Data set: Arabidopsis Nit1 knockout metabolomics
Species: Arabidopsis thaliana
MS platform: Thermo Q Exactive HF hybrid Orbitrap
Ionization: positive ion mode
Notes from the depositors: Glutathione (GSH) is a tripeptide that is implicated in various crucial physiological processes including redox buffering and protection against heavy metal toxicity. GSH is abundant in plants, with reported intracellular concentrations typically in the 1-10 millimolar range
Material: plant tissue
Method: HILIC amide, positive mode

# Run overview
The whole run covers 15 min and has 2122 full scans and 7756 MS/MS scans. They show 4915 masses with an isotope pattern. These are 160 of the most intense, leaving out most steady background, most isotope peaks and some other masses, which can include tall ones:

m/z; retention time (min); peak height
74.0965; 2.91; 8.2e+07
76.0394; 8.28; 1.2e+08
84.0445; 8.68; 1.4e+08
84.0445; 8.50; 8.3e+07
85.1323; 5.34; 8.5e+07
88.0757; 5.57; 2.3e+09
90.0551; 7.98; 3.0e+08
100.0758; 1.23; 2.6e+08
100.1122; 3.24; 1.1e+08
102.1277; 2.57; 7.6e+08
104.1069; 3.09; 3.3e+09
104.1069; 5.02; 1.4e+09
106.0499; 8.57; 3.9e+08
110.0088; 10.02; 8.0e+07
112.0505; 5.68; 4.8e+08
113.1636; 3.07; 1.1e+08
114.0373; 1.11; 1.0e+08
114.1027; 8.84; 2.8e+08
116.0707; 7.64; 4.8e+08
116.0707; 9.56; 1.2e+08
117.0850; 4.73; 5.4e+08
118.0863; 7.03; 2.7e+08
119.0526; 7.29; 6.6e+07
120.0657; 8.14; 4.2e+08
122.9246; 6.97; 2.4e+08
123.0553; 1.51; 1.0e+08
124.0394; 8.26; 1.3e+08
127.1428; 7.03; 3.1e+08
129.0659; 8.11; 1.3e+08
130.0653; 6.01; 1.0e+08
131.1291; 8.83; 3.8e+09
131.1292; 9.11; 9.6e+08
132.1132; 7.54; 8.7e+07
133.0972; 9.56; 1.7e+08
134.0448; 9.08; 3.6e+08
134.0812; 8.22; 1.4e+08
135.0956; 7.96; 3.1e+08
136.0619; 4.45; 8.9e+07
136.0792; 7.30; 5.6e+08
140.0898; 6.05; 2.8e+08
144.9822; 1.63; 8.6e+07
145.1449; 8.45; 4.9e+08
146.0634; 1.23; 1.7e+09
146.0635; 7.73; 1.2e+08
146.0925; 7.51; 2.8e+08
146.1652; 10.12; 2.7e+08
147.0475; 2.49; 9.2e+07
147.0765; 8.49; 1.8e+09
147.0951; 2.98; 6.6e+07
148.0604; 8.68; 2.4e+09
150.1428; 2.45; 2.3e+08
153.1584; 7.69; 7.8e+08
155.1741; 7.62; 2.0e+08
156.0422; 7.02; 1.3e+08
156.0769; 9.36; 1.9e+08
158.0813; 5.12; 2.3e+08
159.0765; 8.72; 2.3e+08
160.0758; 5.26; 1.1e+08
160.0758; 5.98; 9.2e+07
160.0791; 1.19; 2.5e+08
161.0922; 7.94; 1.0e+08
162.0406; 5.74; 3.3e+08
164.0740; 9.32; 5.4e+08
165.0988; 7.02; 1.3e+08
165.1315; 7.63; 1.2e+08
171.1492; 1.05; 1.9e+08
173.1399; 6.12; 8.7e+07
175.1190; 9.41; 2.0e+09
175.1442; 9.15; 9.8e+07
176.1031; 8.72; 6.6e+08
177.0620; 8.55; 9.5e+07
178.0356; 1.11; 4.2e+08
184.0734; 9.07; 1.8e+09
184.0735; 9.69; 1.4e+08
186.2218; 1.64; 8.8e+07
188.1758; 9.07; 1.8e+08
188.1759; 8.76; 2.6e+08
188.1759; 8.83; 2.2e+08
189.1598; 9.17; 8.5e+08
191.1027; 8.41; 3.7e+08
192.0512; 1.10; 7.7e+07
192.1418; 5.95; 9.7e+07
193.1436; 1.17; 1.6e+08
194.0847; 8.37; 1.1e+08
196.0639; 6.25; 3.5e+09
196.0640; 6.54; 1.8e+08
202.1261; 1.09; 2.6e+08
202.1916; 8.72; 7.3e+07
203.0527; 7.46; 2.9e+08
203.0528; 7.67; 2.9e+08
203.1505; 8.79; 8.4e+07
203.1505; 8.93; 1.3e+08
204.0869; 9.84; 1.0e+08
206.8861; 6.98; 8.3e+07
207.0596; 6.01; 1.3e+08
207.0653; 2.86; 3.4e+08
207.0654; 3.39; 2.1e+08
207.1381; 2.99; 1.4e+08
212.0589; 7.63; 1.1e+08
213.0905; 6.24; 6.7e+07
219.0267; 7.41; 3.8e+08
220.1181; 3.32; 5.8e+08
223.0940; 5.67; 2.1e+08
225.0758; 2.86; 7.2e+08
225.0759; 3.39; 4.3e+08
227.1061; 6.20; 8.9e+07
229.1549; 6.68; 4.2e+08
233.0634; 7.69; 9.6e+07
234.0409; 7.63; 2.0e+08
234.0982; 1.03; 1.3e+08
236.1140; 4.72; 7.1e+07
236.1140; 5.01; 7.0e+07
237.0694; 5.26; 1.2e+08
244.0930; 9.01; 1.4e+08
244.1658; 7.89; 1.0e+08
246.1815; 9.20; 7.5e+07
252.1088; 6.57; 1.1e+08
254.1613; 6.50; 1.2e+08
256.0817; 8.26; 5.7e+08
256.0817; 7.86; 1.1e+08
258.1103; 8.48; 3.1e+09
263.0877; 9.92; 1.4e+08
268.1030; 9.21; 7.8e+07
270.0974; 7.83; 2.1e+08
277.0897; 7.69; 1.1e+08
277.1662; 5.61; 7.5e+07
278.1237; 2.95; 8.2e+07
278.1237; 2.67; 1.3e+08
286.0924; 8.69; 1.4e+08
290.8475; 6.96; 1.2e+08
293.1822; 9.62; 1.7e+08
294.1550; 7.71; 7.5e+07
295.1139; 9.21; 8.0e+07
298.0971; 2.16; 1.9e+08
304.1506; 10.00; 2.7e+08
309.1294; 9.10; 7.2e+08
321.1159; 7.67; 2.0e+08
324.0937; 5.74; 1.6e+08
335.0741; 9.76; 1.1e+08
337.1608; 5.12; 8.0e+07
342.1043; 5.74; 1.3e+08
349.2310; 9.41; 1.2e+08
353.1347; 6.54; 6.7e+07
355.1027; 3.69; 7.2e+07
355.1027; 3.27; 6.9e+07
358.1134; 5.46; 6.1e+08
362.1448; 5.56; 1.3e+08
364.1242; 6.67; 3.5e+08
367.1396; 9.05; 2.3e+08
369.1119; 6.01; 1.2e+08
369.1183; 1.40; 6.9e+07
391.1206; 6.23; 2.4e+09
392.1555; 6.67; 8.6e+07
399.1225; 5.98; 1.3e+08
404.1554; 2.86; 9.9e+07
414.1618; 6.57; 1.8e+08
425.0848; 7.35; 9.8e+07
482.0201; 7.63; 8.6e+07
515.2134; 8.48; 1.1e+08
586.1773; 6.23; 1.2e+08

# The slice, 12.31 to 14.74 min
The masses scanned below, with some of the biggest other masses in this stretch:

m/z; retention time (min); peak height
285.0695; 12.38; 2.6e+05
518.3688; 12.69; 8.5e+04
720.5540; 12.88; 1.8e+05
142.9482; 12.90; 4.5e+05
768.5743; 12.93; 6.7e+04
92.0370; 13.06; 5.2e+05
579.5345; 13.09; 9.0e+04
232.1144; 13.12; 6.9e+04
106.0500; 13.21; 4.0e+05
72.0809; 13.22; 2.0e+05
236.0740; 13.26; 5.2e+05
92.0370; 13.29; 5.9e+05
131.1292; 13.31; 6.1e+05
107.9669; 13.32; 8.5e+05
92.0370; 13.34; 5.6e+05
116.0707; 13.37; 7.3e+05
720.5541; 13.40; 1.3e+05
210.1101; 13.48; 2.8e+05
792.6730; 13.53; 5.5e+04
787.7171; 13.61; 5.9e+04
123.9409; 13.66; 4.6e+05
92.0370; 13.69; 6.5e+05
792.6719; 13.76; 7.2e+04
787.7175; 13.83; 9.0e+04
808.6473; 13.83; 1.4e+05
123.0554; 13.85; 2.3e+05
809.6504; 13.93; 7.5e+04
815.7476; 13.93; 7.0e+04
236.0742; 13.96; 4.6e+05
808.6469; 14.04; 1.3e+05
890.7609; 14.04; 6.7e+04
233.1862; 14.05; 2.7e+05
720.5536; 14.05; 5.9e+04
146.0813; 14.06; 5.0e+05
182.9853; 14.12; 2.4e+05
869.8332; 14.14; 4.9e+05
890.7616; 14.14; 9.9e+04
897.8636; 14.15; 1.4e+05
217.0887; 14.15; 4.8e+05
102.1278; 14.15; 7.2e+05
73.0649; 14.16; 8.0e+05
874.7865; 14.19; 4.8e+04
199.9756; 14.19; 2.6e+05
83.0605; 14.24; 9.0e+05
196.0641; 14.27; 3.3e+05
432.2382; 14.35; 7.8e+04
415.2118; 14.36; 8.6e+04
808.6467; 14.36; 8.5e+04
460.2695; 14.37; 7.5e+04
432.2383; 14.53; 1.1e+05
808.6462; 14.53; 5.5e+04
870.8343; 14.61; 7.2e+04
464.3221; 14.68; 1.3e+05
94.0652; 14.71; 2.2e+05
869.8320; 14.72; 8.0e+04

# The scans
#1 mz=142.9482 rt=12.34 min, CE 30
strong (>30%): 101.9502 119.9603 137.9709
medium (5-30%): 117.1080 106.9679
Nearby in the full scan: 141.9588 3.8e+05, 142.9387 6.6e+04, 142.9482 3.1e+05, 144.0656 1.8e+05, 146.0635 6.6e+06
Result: Reads as inorganic or metal-containing ion. The spectrum may be mixed.

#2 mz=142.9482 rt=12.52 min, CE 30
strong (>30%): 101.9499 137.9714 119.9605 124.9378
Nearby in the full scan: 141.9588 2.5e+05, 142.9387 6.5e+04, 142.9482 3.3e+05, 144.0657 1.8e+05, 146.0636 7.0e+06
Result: Reads as inorganic or metal-containing ion. The spectrum may be mixed.

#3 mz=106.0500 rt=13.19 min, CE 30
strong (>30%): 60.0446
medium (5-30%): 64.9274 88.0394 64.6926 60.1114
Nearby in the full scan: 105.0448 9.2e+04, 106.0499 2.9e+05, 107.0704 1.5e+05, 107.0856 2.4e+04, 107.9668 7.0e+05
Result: [M+H]+ of C3H7NO3; best candidate, uncertain: SERINE, NC(CO)C(=O)O. Likely class: Carboxylic acids and derivatives.
Ranked candidates for C3H7NO3 [M+H]+: SERINE, NC(CO)C(=O)O, p=62%; something else, p=38%
Assigned peaks: 88.0394: C3H6NO2+ loss of H2O; 60.0446: C2H6NO+ loss of CH2O2

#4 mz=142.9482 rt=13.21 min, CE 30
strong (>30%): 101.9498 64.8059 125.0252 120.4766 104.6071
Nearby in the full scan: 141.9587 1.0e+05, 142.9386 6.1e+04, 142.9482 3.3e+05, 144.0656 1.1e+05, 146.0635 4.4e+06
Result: Reads as inorganic or metal-containing ion. This scan alone may not settle the call.

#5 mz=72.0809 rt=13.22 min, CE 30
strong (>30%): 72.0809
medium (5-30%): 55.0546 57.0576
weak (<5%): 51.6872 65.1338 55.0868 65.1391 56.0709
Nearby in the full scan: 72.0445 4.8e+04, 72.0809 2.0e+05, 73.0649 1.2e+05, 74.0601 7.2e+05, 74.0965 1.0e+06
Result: The ion is C4H10N+. Possibly formed in the source.
Assigned peaks: 72.0809: precursor; 55.0546: C4H7+ loss of NH3

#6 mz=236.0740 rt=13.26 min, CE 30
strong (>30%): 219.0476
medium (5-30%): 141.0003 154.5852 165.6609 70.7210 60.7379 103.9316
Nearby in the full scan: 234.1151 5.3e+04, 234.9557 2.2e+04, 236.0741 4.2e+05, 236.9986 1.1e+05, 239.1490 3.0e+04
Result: The ion is C12H14NO2S+.
Assigned peaks: 219.0476: C12H11O2S+ loss of NH3; 141.0003: C6H5O2S+ loss of C6H9N

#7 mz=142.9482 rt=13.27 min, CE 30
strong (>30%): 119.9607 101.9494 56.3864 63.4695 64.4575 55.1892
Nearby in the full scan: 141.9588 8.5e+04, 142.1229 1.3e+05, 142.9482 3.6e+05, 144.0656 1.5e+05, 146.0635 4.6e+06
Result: Reads as inorganic or metal-containing ion. This scan alone may not settle the call.

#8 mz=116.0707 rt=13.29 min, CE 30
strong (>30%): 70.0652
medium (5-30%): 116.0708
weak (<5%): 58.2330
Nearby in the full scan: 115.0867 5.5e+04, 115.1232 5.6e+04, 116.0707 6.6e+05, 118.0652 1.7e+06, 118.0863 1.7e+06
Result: Ion C5H10NO2+, likely [M+H]+ of C5H9NO2; structure open. This scan alone may not settle the call.
Ranked candidates for C5H9NO2 [M+H]+: Proline, O=C(O)C1CCCN1, p=32%; something else, p=68%
Assigned peaks: 116.0708: precursor; 70.0652: C4H8N+ loss of CH2O2

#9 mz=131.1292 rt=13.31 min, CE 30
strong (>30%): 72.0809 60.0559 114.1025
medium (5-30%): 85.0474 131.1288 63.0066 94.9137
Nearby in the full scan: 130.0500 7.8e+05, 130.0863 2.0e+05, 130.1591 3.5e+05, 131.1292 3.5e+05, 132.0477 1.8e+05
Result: [M+H]+ of C5H14N4; best candidate, uncertain: Agmatine, N=C(N)NCCCCN.
Ranked candidates for C5H14N4 [M+H]+: Agmatine, N=C(N)NCCCCN, p=68%; something else, p=32%
Assigned peaks: 131.1288: precursor; 114.1025: C5H12N3+ loss of NH3; 72.0809: C4H10N+ loss of CH5N3

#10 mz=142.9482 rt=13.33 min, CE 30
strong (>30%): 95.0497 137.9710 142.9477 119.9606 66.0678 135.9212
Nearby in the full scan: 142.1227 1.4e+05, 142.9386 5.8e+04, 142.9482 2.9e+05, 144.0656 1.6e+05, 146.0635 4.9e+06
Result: Reads as inorganic or metal-containing ion. This scan alone may not settle the call.

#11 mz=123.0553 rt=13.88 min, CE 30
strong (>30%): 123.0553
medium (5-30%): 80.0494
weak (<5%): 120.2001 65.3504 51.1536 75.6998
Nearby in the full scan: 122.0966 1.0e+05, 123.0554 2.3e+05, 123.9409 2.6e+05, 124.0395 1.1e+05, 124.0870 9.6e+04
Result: [M+H]+ of C6H6N2O; best candidate, uncertain: Nicotinamide, NC(=O)c1cccnc1. This scan alone may not settle the call.
Ranked candidates for C6H6N2O [M+H]+: Nicotinamide, NC(=O)c1cccnc1, p=53%; Isonicotinamide, NC(=O)c1ccncc1, p=14%; something else, p=33%
Assigned peaks: 123.0553: precursor; 80.0494: C5H6N+ loss of HNCO

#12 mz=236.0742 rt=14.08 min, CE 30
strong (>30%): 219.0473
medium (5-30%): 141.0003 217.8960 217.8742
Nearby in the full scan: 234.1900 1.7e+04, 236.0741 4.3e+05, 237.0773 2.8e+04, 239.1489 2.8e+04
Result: Ion formula probably C12H14NO2S+.
Assigned peaks: 219.0473: C12H11O2S+ loss of NH3; 141.0003: C6H5O2S+ loss of C6H9N

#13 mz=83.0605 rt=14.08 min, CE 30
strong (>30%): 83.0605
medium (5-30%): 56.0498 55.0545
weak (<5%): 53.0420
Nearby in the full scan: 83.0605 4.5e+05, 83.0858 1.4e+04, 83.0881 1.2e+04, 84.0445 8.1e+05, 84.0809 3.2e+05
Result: Ion C4H7N2+, likely [M+H]+ of C4H6N2; structure open.

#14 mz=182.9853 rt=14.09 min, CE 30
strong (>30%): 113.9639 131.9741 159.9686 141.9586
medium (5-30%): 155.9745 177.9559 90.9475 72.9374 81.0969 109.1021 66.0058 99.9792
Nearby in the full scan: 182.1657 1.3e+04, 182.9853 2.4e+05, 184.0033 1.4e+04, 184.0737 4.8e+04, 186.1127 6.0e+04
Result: Reads as inorganic or metal-containing ion.

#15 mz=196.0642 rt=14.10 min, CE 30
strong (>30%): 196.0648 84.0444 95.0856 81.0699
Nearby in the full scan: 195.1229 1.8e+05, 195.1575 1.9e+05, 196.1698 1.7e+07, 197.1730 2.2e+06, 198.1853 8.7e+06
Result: [M+H]+ of C6H13NO4S, probably MES, O=S(=O)(O)CCN1CCOCC1. This scan alone may not settle the call. The spectrum may be mixed.
Ranked candidates for C6H13NO4S [M+H]+: MES, O=S(=O)(O)CCN1CCOCC1, p=88%; something else, p=12%
Assigned peaks: 196.0648: precursor; 84.0444: C4H6NO+; 81.0699: C6H9+

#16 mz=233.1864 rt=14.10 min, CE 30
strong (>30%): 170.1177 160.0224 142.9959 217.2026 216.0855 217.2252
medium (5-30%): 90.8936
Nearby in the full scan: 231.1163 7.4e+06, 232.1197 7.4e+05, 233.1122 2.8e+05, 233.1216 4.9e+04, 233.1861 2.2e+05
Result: Ion formula probably C11H25N2O3+. This scan alone may not settle the call. Some main peaks are unassigned, so the spectrum may be mixed. The spectrum may be mixed.

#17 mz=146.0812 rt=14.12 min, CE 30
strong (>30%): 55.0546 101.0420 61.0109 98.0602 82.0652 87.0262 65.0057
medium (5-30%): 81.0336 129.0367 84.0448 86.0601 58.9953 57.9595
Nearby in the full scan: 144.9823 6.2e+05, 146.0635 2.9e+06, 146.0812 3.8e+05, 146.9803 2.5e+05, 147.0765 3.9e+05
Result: [M+H]+ of C6H11NO3; a weak lead is N-Isobutyrylglycine, CC(C)C(=O)NCC(=O)O or something close to it. The spectrum may be mixed.

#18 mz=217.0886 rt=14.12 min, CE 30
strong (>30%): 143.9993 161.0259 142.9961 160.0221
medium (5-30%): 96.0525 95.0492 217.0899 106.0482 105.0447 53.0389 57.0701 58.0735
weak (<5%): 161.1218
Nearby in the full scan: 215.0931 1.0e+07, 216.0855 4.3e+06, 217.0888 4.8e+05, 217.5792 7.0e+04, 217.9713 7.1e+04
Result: Reads as magnesium adduct ion (MgC4H16N3O4Na+).

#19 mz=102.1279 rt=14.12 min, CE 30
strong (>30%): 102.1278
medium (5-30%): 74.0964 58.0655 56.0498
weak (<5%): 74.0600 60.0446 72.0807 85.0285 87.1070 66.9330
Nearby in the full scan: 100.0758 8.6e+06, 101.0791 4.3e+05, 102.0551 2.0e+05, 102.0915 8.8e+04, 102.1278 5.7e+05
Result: Ion C6H16N+, likely [M+H]+ of C6H15N; structure open. Likely class: Organonitrogen compounds.
Ranked candidates for C6H15N [M+H]+: Triethylamine, CCN(CC)CC, p=44%; something else, p=56%
Assigned peaks: 102.1278: precursor; 74.0964: C4H12N+ loss of C2H4; 72.0807: C4H10N+ loss of C2H6; 58.0655: C3H8N+ loss of C3H8

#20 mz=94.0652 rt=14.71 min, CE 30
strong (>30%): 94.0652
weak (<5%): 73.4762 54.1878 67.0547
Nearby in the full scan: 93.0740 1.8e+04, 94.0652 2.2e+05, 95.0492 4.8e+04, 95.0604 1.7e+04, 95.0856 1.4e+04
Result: The ion is C6H8N+. This ion alone may not settle the call.

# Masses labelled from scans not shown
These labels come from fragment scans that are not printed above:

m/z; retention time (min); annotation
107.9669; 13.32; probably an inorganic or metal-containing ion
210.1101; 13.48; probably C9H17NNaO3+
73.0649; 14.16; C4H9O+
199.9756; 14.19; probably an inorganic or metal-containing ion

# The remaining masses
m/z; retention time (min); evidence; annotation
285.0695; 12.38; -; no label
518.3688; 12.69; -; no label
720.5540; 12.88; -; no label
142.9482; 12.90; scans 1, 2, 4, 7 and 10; probably an inorganic or metal-containing ion
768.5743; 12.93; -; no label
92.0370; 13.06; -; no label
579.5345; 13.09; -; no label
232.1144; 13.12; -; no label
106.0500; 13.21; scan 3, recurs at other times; tentatively SERINE, C3H7NO3 [M+H]+ (perhaps background, or a peak's tail)
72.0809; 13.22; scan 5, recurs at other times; C4H10N+ (perhaps background, or a peak's tail)
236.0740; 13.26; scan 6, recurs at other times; C12H14NO2S+ (perhaps background, or a peak's tail)
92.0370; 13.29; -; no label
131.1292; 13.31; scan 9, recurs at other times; tentatively Agmatine, C5H14N4 [M+H]+ (perhaps background, or a peak's tail)
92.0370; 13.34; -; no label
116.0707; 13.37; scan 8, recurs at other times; probably C5H9NO2 [M+H]+ (perhaps background, or a peak's tail)
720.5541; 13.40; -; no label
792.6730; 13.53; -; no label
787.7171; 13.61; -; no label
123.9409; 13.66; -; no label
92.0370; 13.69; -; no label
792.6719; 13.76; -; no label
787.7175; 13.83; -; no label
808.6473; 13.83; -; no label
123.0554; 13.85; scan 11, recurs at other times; tentatively Nicotinamide, C6H6N2O [M+H]+ (perhaps background, or a peak's tail)
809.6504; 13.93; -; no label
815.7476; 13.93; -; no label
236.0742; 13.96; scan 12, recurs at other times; tentatively C12H14NO2S+ (perhaps background, or a peak's tail)
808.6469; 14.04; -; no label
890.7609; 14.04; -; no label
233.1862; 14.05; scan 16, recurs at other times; tentatively C11H25N2O3+ (the spectrum may be mixed) (perhaps background, or a peak's tail)
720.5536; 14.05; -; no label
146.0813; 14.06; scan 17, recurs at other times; tentatively N-Isobutyrylglycine or an isomer, C6H11NO3 [M+H]+ (the spectrum may be mixed) (perhaps background, or a peak's tail)
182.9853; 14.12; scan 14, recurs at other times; probably an inorganic or metal-containing ion (perhaps background, or a peak's tail)
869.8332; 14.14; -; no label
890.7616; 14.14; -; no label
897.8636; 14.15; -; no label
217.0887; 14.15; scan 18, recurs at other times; probably a magnesium adduct ion (perhaps background, or a peak's tail)
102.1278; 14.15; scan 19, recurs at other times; probably C6H15N [M+H]+ (perhaps background, or a peak's tail)
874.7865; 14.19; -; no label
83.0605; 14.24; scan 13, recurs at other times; probably C4H6N2 [M+H]+ (perhaps background, or a peak's tail)
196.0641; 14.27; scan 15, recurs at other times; likely MES, C6H13NO4S [M+H]+ (the spectrum may be mixed), usually a lab contaminant (perhaps background, or a peak's tail)
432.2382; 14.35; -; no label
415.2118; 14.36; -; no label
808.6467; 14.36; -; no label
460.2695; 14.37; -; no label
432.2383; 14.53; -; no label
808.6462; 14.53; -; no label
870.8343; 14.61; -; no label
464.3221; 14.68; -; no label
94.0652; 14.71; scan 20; probably C6H8N+
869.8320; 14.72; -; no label